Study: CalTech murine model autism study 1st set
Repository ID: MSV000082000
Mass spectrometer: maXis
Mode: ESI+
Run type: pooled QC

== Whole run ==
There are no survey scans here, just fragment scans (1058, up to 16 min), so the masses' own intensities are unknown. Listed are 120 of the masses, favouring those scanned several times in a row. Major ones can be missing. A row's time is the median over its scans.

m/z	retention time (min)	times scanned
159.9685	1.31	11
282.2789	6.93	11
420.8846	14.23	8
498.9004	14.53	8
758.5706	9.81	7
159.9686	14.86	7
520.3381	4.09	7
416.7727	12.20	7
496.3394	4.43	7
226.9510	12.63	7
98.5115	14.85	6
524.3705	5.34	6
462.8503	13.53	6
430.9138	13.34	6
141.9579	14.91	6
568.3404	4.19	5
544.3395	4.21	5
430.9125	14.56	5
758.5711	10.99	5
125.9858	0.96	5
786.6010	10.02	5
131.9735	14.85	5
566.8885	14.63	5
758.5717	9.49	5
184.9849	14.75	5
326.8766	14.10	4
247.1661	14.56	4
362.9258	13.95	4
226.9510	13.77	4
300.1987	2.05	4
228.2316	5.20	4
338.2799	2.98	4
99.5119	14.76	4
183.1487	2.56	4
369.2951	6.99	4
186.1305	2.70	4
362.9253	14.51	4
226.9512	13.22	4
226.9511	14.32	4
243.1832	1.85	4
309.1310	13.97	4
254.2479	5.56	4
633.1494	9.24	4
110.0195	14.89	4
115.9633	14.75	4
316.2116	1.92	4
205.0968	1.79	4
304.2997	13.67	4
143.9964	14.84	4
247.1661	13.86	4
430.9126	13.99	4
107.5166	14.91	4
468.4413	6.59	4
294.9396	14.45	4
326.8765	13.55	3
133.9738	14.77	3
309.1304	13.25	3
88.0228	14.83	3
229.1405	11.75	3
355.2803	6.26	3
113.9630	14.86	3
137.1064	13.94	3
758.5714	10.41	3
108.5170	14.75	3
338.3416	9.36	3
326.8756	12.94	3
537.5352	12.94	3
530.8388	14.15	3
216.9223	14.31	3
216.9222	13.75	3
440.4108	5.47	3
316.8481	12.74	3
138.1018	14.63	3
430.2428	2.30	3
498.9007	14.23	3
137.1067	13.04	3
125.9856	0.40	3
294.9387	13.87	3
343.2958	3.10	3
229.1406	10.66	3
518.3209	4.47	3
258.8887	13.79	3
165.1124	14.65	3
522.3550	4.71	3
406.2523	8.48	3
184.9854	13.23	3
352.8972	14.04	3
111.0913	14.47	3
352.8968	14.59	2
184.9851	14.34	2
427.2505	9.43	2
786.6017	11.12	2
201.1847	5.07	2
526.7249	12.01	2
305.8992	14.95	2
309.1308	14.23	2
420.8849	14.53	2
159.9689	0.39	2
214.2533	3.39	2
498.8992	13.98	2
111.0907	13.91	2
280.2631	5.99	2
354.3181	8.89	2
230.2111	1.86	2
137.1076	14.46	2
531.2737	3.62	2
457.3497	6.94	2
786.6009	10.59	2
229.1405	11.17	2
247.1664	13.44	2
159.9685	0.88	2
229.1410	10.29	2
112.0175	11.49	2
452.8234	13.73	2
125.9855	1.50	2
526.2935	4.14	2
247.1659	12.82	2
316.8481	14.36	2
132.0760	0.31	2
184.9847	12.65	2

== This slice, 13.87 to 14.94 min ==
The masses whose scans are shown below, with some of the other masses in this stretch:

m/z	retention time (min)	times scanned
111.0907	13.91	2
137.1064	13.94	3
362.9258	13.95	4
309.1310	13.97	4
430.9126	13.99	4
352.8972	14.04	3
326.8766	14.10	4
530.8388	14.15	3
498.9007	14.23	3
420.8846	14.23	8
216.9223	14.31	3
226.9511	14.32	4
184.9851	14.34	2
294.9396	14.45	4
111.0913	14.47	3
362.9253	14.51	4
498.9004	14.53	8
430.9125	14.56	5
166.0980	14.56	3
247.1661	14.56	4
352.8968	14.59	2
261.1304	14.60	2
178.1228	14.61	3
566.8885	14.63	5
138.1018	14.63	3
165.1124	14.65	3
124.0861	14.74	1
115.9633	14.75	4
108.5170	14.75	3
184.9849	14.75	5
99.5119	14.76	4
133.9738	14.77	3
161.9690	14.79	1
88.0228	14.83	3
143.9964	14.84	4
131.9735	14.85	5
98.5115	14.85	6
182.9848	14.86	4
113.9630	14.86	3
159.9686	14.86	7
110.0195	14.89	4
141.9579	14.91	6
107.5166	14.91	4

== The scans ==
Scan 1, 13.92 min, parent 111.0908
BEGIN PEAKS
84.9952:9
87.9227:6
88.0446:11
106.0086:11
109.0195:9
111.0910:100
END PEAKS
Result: Tentative composition C6H11N2+. A better scan would help confirm this.

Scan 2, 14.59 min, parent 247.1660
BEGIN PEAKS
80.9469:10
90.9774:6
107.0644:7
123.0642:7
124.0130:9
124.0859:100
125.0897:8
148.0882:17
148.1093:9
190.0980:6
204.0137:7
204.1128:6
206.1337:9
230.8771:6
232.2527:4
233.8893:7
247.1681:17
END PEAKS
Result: Tentative composition C12H19N6+. A better scan would help confirm this.
Annotated peaks: m/z 124.0859 C6H10N3+; m/z 247.1681 C12H19N6+ (precursor)

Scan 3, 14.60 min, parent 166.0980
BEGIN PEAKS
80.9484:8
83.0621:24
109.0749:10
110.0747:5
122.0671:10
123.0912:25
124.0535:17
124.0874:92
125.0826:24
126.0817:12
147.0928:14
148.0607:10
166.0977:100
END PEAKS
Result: C8H12N3O+; most likely C8H11N3O as [M+H]+. No structure assigned. A better scan would help confirm this.
Annotated peaks: m/z 109.0749 C6H9N2+ (C2H3NO lost); m/z 123.0912 C7H11N2+ (HNCO lost); m/z 124.0874 C6H10N3+ (C2H2O lost); m/z 166.0977 C8H12N3O+ (precursor)
Structure candidates for C8H11N3O [M+H]+, most likely first: N-(2,5-dimethylpyrimidin-4-yl)acetamide, CC(=O)Nc1nc(C)ncc1C (in silico), p=0.07; CC(=O)Nc1cnc(C)nc1C (in silico), p=0.03; CC(=O)Nc1nc(C)cnc1C (in silico), p=0.03; something else, p=0.87

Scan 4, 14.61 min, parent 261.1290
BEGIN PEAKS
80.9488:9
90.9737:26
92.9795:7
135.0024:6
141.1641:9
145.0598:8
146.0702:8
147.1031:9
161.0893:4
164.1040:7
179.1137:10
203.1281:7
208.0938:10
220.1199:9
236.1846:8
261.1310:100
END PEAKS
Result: No annotation.

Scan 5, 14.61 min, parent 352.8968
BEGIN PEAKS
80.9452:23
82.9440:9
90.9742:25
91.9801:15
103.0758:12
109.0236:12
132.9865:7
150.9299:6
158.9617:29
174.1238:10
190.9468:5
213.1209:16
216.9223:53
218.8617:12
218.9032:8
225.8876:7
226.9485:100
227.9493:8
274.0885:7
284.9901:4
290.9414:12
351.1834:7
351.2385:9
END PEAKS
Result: Reads as inorganic or metal-containing ion.

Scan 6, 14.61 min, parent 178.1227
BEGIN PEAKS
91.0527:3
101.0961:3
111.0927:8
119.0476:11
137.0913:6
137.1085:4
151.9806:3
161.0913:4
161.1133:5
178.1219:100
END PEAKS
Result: Tentative composition C11H16NO+.

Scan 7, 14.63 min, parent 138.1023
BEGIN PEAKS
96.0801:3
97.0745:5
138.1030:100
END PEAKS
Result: Ion formula C7H12N3+; adduct and structure open. A better scan would help confirm this.
Annotated peaks: m/z 96.0801 C6H10N+ (CH2N2 lost); m/z 97.0745 C5H9N2+ (C2H3N lost); m/z 138.1030 C7H12N3+ (precursor)

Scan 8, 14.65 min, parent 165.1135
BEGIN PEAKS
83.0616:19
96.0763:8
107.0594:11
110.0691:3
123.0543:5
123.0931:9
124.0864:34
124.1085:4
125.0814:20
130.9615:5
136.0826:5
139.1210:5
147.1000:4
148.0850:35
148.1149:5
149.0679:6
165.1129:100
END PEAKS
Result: Ion formula C8H13N4+; adduct and structure open. A better scan would help confirm this.

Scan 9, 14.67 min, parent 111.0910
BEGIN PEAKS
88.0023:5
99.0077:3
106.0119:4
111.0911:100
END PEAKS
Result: Tentative composition C6H11N2+. A better scan would help confirm this.

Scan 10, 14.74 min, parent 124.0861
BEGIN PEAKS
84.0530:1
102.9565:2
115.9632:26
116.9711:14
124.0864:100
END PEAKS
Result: Tentative composition C6H10N3+.

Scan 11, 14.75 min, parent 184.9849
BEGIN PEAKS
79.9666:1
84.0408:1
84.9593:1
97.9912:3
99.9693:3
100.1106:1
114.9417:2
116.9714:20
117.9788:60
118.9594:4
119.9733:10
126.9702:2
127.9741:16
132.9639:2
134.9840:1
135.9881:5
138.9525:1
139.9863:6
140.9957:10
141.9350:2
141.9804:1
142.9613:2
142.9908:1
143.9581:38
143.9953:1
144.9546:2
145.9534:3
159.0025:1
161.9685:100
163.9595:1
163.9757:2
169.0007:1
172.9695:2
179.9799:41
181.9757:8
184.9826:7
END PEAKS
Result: Reads as inorganic or metal-containing ion.

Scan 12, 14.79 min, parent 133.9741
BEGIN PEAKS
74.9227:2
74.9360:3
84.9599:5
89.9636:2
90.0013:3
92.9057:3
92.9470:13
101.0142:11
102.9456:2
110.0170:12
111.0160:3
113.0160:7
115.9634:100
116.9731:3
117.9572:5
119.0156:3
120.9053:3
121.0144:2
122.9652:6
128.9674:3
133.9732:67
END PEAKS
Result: Reads as inorganic or metal-containing ion.

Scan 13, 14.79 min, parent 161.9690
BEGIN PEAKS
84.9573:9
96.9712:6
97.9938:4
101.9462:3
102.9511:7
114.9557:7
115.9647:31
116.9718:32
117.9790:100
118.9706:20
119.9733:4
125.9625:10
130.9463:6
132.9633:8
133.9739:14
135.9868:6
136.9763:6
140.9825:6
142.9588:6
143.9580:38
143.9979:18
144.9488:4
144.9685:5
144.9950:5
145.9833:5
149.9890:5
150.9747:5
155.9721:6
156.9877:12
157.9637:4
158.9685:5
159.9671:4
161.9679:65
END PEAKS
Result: Reads as inorganic or metal-containing ion.

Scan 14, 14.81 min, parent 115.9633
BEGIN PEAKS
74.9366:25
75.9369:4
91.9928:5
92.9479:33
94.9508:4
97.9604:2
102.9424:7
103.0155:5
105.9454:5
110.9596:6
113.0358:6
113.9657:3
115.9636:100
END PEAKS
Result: Reads as inorganic or metal-containing ion.

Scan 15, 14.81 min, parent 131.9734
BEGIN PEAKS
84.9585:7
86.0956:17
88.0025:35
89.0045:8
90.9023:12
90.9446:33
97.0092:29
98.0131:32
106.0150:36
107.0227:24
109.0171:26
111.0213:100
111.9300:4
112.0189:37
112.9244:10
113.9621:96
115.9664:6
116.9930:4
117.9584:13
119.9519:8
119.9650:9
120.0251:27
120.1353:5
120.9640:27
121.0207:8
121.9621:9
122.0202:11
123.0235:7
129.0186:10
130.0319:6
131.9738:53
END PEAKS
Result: Probably not a sample metabolite as such: iron adduct ion, FeC2H6NO2+. A better scan would help confirm this.

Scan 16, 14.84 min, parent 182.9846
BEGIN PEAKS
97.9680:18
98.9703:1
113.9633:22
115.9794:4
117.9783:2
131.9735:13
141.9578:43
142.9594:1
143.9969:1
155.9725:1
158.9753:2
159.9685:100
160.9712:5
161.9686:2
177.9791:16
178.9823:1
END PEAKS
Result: Reads as inorganic or metal-containing ion.

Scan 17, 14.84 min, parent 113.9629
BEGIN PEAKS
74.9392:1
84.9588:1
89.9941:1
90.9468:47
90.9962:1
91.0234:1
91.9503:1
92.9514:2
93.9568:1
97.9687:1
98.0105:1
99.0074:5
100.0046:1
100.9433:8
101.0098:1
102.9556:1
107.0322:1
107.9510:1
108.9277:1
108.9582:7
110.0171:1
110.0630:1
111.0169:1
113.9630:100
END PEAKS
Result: Reads as inorganic or metal-containing ion.

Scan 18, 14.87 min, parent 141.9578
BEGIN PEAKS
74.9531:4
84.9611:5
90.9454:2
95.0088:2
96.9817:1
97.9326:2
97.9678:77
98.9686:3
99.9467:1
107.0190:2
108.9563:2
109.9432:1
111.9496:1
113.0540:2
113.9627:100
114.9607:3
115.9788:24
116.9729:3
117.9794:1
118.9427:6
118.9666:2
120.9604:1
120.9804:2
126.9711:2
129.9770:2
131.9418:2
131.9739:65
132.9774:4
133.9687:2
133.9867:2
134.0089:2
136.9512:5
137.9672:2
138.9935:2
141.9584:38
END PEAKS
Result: Reads as inorganic or metal-containing ion.

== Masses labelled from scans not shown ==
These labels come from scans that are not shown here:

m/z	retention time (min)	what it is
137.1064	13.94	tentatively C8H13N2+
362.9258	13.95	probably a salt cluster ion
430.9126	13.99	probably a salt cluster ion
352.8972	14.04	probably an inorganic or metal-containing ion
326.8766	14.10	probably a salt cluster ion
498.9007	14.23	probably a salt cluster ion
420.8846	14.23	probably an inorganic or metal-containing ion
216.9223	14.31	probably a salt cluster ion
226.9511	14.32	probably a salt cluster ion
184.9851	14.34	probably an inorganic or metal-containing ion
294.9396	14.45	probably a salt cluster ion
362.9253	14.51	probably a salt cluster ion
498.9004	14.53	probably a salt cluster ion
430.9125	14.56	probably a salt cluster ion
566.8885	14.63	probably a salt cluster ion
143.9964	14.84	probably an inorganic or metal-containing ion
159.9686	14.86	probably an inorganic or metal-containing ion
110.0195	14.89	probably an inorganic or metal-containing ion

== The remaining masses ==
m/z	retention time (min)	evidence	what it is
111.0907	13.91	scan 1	tentatively C6H11N2+
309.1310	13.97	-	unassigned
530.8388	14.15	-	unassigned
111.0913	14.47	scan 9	tentatively C6H11N2+
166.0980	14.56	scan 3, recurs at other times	probably C8H11N3O [M+H]+ (perhaps background, or a peak's tail)
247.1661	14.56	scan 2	tentatively C12H19N6+
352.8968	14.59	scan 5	probably an inorganic or metal-containing ion
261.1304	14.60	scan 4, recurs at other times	unassigned (perhaps background, or a peak's tail)
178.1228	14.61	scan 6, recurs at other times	tentatively C11H16NO+ (perhaps background, or a peak's tail)
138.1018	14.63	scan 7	probably C7H12N3+
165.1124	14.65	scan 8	probably C8H13N4+
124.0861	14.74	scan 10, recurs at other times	tentatively C6H10N3+ (perhaps background, or a peak's tail)
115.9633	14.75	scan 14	probably an inorganic or metal-containing ion
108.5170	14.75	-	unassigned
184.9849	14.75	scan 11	probably an inorganic or metal-containing ion
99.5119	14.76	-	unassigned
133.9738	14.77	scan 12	probably an inorganic or metal-containing ion
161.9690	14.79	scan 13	probably an inorganic or metal-containing ion
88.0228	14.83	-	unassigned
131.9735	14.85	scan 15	probably an iron adduct ion
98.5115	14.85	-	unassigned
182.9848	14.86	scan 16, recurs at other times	probably an inorganic or metal-containing ion (perhaps background, or a peak's tail)
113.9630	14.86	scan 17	probably an inorganic or metal-containing ion
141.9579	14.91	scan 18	probably an inorganic or metal-containing ion
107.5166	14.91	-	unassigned